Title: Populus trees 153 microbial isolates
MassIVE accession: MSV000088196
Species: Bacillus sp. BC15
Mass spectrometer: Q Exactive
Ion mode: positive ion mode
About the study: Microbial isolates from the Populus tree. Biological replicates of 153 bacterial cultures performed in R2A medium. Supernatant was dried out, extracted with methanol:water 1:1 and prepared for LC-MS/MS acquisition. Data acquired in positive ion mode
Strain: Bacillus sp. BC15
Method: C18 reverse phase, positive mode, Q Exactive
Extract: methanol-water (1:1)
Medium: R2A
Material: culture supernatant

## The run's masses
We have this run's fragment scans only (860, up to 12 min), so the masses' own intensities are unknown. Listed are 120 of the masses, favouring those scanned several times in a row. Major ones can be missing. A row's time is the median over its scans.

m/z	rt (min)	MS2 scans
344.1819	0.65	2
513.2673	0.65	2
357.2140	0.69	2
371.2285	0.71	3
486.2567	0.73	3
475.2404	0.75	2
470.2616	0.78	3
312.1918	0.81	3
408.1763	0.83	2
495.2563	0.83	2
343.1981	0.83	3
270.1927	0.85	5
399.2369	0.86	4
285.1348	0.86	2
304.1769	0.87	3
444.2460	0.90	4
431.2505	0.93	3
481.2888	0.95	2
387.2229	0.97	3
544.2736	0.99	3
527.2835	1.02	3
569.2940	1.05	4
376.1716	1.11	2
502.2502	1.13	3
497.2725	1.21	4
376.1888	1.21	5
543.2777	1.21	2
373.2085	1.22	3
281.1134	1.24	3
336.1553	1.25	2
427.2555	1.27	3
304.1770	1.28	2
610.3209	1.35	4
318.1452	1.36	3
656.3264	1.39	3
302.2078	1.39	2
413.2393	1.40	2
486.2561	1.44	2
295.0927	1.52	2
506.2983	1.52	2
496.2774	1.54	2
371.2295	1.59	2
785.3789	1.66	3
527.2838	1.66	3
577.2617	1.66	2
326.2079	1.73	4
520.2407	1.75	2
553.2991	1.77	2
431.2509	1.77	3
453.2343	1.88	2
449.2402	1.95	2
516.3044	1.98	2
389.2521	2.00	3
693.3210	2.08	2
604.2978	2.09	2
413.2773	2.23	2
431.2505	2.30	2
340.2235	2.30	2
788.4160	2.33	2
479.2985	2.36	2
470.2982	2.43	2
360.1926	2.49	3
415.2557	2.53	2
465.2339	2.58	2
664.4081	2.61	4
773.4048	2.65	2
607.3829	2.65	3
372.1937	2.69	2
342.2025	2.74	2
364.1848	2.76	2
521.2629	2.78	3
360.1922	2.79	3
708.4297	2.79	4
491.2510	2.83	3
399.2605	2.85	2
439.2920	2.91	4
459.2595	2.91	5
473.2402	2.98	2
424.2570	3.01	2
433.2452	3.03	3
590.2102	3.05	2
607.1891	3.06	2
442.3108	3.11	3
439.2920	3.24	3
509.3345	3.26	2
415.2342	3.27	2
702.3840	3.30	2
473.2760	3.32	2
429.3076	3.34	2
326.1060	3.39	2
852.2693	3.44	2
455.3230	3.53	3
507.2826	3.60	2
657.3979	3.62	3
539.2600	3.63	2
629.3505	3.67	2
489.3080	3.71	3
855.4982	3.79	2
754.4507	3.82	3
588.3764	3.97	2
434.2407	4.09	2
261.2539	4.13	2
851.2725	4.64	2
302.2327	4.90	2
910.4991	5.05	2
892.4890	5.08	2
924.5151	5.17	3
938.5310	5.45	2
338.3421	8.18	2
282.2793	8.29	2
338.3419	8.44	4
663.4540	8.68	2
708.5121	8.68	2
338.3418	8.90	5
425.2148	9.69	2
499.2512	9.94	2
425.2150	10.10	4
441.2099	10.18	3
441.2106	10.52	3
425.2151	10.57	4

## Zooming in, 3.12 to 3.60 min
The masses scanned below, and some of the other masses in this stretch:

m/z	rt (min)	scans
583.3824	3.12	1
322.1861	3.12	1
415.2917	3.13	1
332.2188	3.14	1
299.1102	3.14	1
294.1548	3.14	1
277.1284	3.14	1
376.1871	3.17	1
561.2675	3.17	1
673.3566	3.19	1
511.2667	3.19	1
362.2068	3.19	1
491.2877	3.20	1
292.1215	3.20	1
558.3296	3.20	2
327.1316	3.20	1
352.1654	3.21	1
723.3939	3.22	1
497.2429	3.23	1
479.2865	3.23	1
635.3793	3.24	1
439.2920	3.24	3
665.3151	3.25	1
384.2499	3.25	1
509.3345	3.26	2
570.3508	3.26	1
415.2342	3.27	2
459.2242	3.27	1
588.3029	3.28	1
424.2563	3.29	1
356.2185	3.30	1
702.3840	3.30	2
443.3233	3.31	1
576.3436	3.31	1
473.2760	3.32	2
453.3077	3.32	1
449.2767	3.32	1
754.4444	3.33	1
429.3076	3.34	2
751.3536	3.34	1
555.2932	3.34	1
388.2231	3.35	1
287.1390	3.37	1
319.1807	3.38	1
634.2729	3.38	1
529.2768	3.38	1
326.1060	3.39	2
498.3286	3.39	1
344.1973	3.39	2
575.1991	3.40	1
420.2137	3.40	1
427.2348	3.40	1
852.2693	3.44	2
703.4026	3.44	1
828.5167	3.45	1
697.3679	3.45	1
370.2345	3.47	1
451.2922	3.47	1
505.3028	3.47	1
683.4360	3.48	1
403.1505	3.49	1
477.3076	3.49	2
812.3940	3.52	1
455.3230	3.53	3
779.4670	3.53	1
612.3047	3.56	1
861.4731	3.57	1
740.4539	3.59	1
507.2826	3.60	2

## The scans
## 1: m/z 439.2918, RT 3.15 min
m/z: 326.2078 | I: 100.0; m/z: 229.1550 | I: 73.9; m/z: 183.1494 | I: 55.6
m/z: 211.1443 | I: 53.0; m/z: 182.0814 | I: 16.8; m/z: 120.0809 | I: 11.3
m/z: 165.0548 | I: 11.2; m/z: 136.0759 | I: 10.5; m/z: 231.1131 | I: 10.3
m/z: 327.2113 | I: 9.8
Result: Peaks explained: 326.2078 C16H28N3O4+, 229.1550 C11H21N2O3+, 211.1443 C11H19N2O2+, 183.1494 C10H19N2O+, 182.0814 C9H12NO3+, 165.0548 C9H9O3+. Likely formula C22H38N4O5 ([M+H]+, ion C22H39N4O5+).
Structure candidates for C22H38N4O5 [M+H]+, most likely first: 0.09 CC(C)CC(N)C(=O)N1CCCC1C(=O)N1CCCC1C(=O)NC(CC(C)C)C(=O)O; 0.07 CCC(C)C(N)C(=O)N1CCCC1C(=O)N1CCCC1C(=O)NC(CC(C)C)C(=O)O (in silico); 0.04 CCC(C)C(NC(=O)C1CCCN1C(=O)C1CCCN1C(=O)C(N)CC(C)C)C(=O)O (in silico); 0.04 CCC(C)C(N)C(=O)N1CCCC1C(=O)N1CCCC1C(=O)NC(C(=O)O)C(C)CC (in silico); 0.76 other

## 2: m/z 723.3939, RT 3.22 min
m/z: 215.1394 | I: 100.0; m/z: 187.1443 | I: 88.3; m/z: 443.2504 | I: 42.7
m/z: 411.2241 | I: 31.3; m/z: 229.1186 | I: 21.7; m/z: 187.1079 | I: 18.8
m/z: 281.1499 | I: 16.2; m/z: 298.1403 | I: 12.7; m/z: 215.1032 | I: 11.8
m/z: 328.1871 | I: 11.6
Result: Assigned product ions: 298.1403 C13H20N3O5+, 281.1499 C14H21N2O4+, 229.1186 C10H17N2O4+, 215.1394 C10H19N2O3+, 187.1443 C9H19N2O2+, 187.1079 C8H15N2O3+. Tentative composition C34H55N6O11+.

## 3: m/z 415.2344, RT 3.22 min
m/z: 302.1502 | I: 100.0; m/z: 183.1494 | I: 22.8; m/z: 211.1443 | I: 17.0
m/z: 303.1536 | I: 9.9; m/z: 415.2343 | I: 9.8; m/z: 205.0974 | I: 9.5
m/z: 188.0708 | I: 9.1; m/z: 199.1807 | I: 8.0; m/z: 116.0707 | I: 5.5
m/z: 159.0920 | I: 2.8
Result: Peaks explained: 302.1502 C16H20N3O3+, 183.1494 C10H19N2O+. Likely formula C22H30N4O4 ([M+H]+, ion C22H31N4O4+). Class: Carboxylic acids and derivatives.
Structure candidates for C22H30N4O4 [M+H]+, most likely first: 0.11 CC(C)CC(N)C(=O)N1CCCC1C(=O)NC(Cc1c[nH]c2ccccc12)C(=O)O; 0.06 CCC(C)C(N)C(=O)N1CCCC1C(=O)NC(Cc1c[nH]c2ccccc12)C(=O)O; 0.83 other

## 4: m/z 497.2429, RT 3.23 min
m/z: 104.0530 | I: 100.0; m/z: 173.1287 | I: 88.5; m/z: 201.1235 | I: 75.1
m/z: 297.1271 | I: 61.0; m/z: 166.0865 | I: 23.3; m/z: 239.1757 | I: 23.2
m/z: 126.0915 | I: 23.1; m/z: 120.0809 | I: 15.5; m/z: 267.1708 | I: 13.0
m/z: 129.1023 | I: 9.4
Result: Assigned product ions: 297.1271 C14H21N2O3S+, 239.1757 C13H23N2O2+, 201.1235 C9H17N2O3+, 173.1287 C8H17N2O2+, 166.0865 C9H12NO2+, 104.0530 C4H10NS+. Likely formula C23H36N4O6S ([M+H]+, ion C23H37N4O6S+).

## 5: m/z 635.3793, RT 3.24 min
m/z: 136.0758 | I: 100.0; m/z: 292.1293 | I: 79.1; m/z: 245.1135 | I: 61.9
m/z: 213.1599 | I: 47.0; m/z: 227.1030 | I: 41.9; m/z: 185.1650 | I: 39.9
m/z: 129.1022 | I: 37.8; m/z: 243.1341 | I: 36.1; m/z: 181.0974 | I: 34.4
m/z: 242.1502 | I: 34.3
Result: Small ions: 136.0758 C8H10NO+. Commonly read as 136.0758 (tyrosine immonium), though other structures fit.

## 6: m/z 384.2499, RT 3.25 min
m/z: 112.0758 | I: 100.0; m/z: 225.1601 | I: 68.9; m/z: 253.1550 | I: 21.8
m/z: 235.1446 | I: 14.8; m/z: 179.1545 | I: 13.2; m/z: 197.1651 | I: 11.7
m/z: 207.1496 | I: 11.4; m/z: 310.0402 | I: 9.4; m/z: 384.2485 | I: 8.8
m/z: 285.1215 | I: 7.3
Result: Fragments: 253.1550 C13H21N2O3+, 235.1446 C13H19N2O2+, 225.1601 C12H21N2O2+, 112.0758 C6H10NO+. Likely formula C19H33N3O5 ([M+H]+, ion C19H34N3O5+). Class: Carboxylic acids and derivatives.

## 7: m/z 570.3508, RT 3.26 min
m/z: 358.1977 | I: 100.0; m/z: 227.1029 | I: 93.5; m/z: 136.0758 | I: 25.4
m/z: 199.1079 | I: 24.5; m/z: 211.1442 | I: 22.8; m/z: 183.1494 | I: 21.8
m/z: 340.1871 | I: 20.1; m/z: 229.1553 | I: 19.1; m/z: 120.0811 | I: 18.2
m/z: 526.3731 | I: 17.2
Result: Assigned ions: 358.1977 C16H28N3O6+, 227.1029 C10H15N2O4+, 211.1442 C11H19N2O2+, 199.1079 C9H15N2O3+, 183.1494 C10H19N2O+, 136.0758 C8H10NO+. [M+H]+ of C27H47N5O8; a weak lead is CC(C)CC(NC(=O)C(CC(C)C)NC(=O)C1CCCN1C(=O)C(N)C(C)C)C(=O)NC(CCC(=O)O)C(=O)O or something close to it.

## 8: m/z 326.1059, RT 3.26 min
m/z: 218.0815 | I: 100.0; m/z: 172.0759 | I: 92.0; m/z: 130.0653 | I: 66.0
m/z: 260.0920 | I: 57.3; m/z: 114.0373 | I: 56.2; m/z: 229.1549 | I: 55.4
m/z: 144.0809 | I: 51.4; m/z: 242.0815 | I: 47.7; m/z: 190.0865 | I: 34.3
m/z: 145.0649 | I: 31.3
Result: Likely formula C15H19NO5S ([M+H]+, ion C15H20NO5S+).

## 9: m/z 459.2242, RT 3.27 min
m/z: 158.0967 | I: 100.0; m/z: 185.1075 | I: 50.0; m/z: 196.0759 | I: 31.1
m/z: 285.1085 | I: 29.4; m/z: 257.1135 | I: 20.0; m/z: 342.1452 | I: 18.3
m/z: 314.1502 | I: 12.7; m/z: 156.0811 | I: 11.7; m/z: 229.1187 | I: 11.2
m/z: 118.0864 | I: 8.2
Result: Assigned ions: 185.1075 C12H13N2+, 158.0967 C11H12N+. Likely formula C23H30N4O6 ([M+H]+, ion C23H31N4O6+).

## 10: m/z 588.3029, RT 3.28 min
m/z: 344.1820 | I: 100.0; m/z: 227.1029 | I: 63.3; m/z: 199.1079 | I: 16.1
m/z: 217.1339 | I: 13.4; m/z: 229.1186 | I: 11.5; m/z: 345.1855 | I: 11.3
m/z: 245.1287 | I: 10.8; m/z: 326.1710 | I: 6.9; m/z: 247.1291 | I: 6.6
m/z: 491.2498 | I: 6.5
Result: Assigned ions: 344.1820 C15H26N3O6+, 227.1029 C10H15N2O4+. Likely formula C29H41N5O8 ([M+H]+, ion C29H42N5O8+). Class: Polypeptides.

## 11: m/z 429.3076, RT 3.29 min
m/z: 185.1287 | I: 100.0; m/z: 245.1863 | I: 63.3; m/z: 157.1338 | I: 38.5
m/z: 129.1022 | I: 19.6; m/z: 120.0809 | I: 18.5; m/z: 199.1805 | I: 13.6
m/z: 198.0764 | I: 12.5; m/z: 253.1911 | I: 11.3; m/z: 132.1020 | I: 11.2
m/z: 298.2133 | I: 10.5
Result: Assigned ions: 253.1911 C14H25N2O2+, 245.1863 C12H25N2O3+, 199.1805 C11H23N2O+, 198.0764 C9H12NO4+, 185.1287 C9H17N2O2+, 157.1338 C8H17N2O+. Likely formula C21H40N4O5 ([M+H]+, ion C21H41N4O5+). Class: Polypeptides.

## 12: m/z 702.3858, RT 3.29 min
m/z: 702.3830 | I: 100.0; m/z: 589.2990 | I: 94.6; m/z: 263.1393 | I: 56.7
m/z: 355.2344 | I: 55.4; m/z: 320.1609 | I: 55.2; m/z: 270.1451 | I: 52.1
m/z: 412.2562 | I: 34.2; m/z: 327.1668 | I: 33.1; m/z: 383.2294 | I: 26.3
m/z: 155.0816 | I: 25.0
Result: Small ions: 155.0816 C7H11N2O2+.

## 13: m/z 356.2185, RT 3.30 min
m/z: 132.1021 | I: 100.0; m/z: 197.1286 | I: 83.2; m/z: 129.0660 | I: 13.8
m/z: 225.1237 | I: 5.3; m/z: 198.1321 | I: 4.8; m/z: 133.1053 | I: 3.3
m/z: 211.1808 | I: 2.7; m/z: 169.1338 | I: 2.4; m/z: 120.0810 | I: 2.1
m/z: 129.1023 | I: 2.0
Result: Fragment formulas: 197.1286 C10H17N2O2+, 132.1021 C6H14NO2+, 129.0660 C5H9N2O2+. Likely formula C17H29N3O5 ([M+H]+, ion C17H30N3O5+).

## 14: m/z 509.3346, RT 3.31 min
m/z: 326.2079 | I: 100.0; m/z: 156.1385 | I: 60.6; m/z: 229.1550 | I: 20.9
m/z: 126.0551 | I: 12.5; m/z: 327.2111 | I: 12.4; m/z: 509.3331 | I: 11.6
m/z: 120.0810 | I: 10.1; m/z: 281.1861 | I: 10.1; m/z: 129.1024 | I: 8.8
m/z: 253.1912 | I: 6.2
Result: Formula candidates: C26H45N4O6+, score 0.13. Small ions: 156.1385 C9H18NO+, 126.0551 C6H8NO2+.

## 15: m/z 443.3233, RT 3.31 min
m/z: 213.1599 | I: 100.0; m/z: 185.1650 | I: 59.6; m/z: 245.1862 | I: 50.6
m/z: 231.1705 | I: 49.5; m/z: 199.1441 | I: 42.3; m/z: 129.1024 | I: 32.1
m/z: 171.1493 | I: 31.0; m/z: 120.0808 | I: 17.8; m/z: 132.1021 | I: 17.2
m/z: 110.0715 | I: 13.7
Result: Assigned ions: 245.1862 C12H25N2O3+, 213.1599 C11H21N2O2+, 185.1650 C10H21N2O+. Likely formula C22H42N4O5 ([M+H]+, ion C22H43N4O5+).

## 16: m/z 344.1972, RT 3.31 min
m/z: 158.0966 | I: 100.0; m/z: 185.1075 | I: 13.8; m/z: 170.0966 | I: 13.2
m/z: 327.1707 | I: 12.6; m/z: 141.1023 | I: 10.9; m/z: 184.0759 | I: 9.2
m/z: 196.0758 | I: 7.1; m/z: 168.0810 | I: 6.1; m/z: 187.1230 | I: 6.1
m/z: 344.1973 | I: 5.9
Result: Fragments: 185.1075 C12H13N2+, 158.0966 C11H12N+. Likely formula C19H25N3O3 ([M+H]+, ion C19H26N3O3+). Class: Carboxylic acids and derivatives.
Structure candidates for C19H25N3O3 [M+H]+, most likely first: 0.11 CCC(C)C(NC(=O)C1Cc2c([nH]c3ccccc23)C(C)N1)C(=O)O (in silico); 0.03 CC(C)CC(NC(=O)C1Cc2c([nH]c3ccccc23)C(C)N1)C(=O)O (in silico); 0.86 other

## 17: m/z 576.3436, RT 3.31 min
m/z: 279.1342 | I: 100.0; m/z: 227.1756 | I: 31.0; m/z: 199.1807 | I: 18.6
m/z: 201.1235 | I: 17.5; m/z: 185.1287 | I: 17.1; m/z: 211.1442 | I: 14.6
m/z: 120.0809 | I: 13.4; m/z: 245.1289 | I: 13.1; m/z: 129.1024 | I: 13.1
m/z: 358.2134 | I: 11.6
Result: Formula candidates: C34H46N3O5+, score 0.30.

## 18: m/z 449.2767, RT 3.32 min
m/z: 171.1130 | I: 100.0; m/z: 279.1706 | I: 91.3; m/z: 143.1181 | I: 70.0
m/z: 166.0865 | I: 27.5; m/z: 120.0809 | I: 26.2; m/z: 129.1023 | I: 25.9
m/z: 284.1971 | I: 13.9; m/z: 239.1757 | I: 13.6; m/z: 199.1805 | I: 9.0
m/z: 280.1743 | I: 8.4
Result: Fragment formulas: 279.1706 C15H23N2O3+, 171.1130 C8H15N2O2+, 143.1181 C7H15N2O+. Likely formula C23H36N4O5 ([M+H]+, ion C23H37N4O5+). Class: Polypeptides.

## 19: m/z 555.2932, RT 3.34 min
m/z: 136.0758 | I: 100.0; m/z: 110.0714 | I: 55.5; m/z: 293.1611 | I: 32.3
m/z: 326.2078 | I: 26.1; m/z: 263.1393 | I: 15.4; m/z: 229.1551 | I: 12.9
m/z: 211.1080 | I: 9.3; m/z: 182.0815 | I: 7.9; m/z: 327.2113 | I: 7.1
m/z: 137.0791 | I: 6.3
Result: Fragment formulas: 293.1611 C14H21N4O3+, 136.0758 C8H10NO+, 110.0714 C5H8N3+. Likely formula C28H38N6O6 ([M+H]+, ion C28H39N6O6+). Class: Polypeptides.

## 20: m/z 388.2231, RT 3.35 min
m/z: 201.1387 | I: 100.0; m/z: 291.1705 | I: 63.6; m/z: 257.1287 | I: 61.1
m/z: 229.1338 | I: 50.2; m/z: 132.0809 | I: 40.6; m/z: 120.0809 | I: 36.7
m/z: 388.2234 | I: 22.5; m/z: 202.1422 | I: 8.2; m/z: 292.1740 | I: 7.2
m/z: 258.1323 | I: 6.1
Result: Fragments: 291.1705 C16H23N2O3+, 257.1287 C15H17N2O2+, 229.1338 C14H17N2O+, 201.1387 C13H17N2+. Likely formula C21H29N3O4 ([M+H]+, ion C21H30N3O4+). Class: Carboxylic acids and derivatives.

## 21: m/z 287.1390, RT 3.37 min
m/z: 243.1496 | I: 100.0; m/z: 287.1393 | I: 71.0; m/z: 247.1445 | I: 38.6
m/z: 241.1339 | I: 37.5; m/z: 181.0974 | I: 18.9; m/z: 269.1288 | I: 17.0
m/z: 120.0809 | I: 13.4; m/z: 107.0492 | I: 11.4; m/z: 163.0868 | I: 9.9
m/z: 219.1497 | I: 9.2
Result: Assigned ions: 269.1288 C16H17N2O2+, 243.1496 C15H19N2O+, 241.1339 C15H17N2O+, 181.0974 C9H13N2O2+, 163.0868 C9H11N2O+, 107.0492 C7H7O+. Likely formula C16H18N2O3 ([M+H]+, ion C16H19N2O3+).

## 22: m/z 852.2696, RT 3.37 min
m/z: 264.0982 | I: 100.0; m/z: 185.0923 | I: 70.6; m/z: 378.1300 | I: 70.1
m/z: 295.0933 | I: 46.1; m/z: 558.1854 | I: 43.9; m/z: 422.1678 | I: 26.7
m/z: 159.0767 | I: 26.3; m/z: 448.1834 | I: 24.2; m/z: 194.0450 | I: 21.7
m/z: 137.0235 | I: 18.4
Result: Assigned product ions: 422.1678 C18H24N5O7+, 264.0982 C12H14N3O4+, 185.0923 C8H13N2O3+, 159.0767 C6H11N2O3+. Likely formula C38H41N7O16 ([M+H]+, ion C38H42N7O16+).
Structure candidates for C38H41N7O16 [M+H]+, most likely first: 0.45 Bacillibactin E, CC1OC(=O)C(NC(=O)CNC(=O)c2cccc(O)c2O)C(C)OC(=O)C(NC(=O)CNC(=O)c2cccc(O)c2O)C(C)OC(=O)C1NC(=O)CNC(=O)c1cccnc1; 0.55 other

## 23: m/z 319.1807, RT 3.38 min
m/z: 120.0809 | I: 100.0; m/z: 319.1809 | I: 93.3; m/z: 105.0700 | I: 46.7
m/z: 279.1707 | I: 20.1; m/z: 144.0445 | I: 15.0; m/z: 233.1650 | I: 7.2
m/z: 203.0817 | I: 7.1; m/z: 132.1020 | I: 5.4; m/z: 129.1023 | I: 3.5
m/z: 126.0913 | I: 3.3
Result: Peaks explained: 144.0445 C9H6NO+, 105.0700 C8H9+. Tentative composition C21H23N2O+.

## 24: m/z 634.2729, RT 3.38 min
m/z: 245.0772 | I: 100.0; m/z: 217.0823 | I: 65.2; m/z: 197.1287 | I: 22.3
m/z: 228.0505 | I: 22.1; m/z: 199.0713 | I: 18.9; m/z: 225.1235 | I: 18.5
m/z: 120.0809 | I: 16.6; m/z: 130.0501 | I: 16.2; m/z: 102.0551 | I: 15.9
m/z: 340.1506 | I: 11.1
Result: Assigned product ions: 245.0772 C9H13N2O6+, 228.0505 C9H10NO6+, 217.0823 C8H13N2O5+, 197.1287 C10H17N2O2+. Likely formula C29H39N5O11 ([M+H]+, ion C29H40N5O11+). Class: Polypeptides.

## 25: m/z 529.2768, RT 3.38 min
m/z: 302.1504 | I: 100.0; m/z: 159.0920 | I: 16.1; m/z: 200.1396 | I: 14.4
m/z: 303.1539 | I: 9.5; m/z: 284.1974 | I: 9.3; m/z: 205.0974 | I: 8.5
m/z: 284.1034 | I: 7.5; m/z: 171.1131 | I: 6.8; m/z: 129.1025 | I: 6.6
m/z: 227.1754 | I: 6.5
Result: Fragments: 302.1504 C16H20N3O3+, 284.1974 C14H26N3O3+, 200.1396 C9H18N3O2+, 159.0920 C10H11N2+. Likely formula C26H36N6O6 ([M+H]+, ion C26H37N6O6+).

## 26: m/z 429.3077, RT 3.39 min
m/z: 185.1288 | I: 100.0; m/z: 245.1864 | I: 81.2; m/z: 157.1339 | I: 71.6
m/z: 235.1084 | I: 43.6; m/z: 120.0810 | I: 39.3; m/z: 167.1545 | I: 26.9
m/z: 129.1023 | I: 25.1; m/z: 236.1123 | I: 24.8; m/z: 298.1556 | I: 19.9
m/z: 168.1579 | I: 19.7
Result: Tentative composition C21H41N4O5+.

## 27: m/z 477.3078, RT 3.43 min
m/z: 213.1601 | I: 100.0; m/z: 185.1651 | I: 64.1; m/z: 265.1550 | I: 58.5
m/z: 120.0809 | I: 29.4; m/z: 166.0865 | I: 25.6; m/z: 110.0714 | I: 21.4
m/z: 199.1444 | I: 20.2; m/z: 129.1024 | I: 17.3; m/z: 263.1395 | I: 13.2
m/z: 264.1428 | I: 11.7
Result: Likely formula C25H40N4O5 ([M+H]+, ion C25H41N4O5+). This scan alone may not settle the call.

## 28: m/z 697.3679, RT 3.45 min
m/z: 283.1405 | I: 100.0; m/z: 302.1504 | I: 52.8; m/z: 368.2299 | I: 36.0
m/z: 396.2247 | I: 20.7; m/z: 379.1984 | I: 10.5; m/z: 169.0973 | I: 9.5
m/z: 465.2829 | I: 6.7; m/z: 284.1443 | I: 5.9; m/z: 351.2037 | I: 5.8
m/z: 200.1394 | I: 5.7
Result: Assigned product ions: 396.2247 C18H30N5O5+, 368.2299 C17H30N5O4+, 302.1504 C16H20N3O3+, 169.0973 C8H13N2O2+. Likely formula C34H48N8O8 ([M+H]+, ion C34H49N8O8+). Class: Polypeptides.
Structure candidates for C34H48N8O8 [M+H]+, most likely first: 0.17 CCC(C)C(NC(=O)C(CC(N)=O)NC(=O)C(C)NC(=O)C1CCCN1)C(=O)N1CCCC1C(=O)NC(Cc1c[nH]c2ccccc12)C(=O)O (in silico); 0.83 other

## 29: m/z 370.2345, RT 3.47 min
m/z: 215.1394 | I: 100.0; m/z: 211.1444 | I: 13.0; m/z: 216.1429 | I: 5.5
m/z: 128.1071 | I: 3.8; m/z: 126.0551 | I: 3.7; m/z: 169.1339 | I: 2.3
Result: Fragments: 215.1394 C10H19N2O3+, 211.1444 C11H19N2O2+. Likely formula C18H31N3O5 ([M+H]+, ion C18H32N3O5+).
Structure candidates for C18H31N3O5 [M+H]+, most likely first: 0.10 CCC(C)C(NC(C)=O)C(=O)N1CCCC1C(=O)NC(C(=O)O)C(C)C (in silico); 0.03 CC(=O)NC(CC(C)C)C(=O)N1CCCC1C(=O)NC(C(=O)O)C(C)C (in silico); 0.87 other

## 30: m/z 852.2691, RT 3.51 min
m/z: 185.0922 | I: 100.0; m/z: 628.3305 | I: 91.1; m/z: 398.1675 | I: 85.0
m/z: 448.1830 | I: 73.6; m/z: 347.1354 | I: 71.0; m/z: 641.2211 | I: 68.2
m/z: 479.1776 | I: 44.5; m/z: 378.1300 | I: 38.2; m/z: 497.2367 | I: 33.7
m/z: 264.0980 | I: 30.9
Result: Fragments: 264.0980 C12H14N3O4+, 185.0922 C8H13N2O3+. Tentative composition C38H42N7O16+. Class: Peptidomimetics.

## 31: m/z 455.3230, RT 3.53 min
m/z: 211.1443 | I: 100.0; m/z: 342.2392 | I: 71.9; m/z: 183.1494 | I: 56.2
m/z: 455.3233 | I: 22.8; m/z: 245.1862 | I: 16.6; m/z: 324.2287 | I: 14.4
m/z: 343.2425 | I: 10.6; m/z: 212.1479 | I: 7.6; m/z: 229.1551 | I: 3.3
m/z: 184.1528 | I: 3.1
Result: Fragments: 342.2392 C17H32N3O4+, 211.1443 C11H19N2O2+. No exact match. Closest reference: diprotin A, CCC(C)C(N)C(=O)N1CCCC1C(=O)NC(C(=O)O)C(C)CC ([M+H]+ 342.2387), shifted by +113.0841 (+C6H11NO). So [M+H]+ of C23H42N4O5. Treat the relationship as a lead only.

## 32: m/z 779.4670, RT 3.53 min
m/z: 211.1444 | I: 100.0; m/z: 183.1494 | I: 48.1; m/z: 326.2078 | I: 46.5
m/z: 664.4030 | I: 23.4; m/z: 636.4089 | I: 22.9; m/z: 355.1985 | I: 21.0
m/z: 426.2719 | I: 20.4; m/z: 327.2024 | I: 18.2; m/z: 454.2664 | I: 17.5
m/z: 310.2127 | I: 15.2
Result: Fragment formulas: 664.4030 C32H54N7O8+, 310.2127 C16H28N3O3+, 211.1444 C11H19N2O2+, 183.1494 C10H19N2O+. Tentative composition C37H63N8O10+.

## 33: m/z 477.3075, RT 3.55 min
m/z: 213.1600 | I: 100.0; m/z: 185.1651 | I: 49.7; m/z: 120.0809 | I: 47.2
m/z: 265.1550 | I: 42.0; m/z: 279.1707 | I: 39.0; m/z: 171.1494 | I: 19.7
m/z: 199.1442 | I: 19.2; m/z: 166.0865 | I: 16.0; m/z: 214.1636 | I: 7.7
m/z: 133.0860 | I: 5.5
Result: Peaks explained: 279.1707 C15H23N2O3+, 265.1550 C14H21N2O3+, 213.1600 C11H21N2O2+, 199.1442 C10H19N2O2+, 185.1651 C10H21N2O+, 171.1494 C9H19N2O+. Likely formula C25H40N4O5 ([M+H]+, ion C25H41N4O5+). Class: Polypeptides.
Structure candidates for C25H40N4O5 [M+H]+, most likely first: 0.11 CC(C)CC(N)C(=O)NC(C(=O)NC(C(=O)NC(Cc1ccccc1)C(=O)O)C(C)C)C(C)C (in silico); 0.07 CCC(C)C(N)C(=O)NC(C(=O)NC(C(=O)NC(Cc1ccccc1)C(=O)O)C(C)C)C(C)C (in silico); 0.82 other

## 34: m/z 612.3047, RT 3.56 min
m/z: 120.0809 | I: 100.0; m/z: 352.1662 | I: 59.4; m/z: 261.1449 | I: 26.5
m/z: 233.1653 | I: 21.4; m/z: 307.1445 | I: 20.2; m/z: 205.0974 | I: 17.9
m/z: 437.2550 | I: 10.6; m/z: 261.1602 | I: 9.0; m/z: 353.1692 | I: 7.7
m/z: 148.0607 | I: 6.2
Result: Small ions: 148.0607 C5H10NO4+.

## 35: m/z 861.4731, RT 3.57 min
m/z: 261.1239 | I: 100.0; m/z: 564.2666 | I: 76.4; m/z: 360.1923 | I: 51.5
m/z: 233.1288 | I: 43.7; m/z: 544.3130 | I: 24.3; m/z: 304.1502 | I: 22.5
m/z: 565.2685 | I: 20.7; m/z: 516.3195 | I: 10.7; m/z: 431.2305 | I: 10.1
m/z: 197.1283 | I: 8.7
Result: Unassigned.

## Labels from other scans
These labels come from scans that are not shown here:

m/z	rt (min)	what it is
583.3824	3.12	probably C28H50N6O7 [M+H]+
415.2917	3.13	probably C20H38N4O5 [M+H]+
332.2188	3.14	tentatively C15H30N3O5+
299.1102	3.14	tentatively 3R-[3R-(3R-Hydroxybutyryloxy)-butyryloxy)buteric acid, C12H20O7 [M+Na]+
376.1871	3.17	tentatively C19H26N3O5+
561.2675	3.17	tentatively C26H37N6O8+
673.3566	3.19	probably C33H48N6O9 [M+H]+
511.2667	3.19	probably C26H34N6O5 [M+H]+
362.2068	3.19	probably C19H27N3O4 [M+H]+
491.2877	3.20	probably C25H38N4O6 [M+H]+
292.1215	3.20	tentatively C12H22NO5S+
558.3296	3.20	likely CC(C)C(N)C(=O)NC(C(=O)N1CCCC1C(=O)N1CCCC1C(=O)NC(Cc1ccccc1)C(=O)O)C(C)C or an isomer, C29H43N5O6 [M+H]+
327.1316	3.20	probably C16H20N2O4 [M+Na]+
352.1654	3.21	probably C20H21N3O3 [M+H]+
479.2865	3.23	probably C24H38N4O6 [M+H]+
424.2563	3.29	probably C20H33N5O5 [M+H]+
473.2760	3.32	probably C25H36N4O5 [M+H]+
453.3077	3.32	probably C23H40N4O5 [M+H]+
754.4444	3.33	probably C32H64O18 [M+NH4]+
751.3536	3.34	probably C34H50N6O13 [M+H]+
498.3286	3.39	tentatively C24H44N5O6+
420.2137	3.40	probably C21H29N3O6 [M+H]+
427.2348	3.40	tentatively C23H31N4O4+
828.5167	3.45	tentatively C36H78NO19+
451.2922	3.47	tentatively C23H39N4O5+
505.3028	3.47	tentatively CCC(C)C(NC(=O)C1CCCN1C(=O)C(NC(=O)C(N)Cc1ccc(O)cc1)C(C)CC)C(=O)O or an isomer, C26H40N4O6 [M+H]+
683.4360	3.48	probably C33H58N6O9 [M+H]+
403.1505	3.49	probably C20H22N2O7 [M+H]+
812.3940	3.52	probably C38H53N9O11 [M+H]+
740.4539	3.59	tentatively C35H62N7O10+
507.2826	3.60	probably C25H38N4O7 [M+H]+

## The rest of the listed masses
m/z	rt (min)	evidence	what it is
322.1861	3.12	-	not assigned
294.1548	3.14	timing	probably [M+NH4]+ of the molecule that gives 299.1102 (C12H20O7)
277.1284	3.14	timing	probably [M+H]+ of the molecule that gives 299.1102 (C12H20O7)
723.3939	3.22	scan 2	tentatively C34H55N6O11+
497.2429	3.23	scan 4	probably C23H36N4O6S [M+H]+
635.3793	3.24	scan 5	not assigned
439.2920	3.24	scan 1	probably C22H38N4O5 [M+H]+
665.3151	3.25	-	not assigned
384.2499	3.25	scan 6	probably C19H33N3O5 [M+H]+
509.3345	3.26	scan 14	not assigned
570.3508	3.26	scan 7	tentatively CC(C)CC(NC(=O)C(CC(C)C)NC(=O)C1CCCN1C(=O)C(N)C(C)C)C(=O)NC(CCC(=O)O)C(=O)O or an isomer, C27H47N5O8 [M+H]+
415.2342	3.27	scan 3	probably C22H30N4O4 [M+H]+
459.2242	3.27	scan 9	probably C23H30N4O6 [M+H]+
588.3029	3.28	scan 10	probably C29H41N5O8 [M+H]+
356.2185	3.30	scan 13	probably C17H29N3O5 [M+H]+
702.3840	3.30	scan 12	not assigned
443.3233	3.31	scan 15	probably C22H42N4O5 [M+H]+
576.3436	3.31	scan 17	not assigned
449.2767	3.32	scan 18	probably C23H36N4O5 [M+H]+
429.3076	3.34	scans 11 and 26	probably C21H40N4O5 [M+H]+
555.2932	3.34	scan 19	probably C28H38N6O6 [M+H]+
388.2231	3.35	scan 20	probably C21H29N3O4 [M+H]+
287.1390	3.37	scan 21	probably C16H18N2O3 [M+H]+
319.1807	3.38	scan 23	tentatively C21H23N2O+
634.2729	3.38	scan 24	probably C29H39N5O11 [M+H]+
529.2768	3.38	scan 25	probably C26H36N6O6 [M+H]+
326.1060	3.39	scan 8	probably C15H19NO5S [M+H]+
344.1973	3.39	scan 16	probably C19H25N3O3 [M+H]+
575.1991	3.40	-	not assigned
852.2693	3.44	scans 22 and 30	probably C38H41N7O16 [M+H]+
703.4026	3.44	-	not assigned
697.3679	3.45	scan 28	probably C34H48N8O8 [M+H]+
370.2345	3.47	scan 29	probably C18H31N3O5 [M+H]+
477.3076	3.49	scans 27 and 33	probably C25H40N4O5 [M+H]+
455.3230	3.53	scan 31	probably C23H42N4O5 [M+H]+
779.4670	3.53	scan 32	tentatively C37H63N8O10+
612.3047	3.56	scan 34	not assigned
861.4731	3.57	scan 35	not assigned

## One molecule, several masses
- At 3.14 min, 3 masses probably come from one molecule, tentatively 3R-[3R-(3R-Hydroxybutyryloxy)-butyryloxy)buteric acid (C12H20O7): 299.1102 [M+Na]+, 277.1284 [M+H]+ and 294.1548 [M+NH4]+.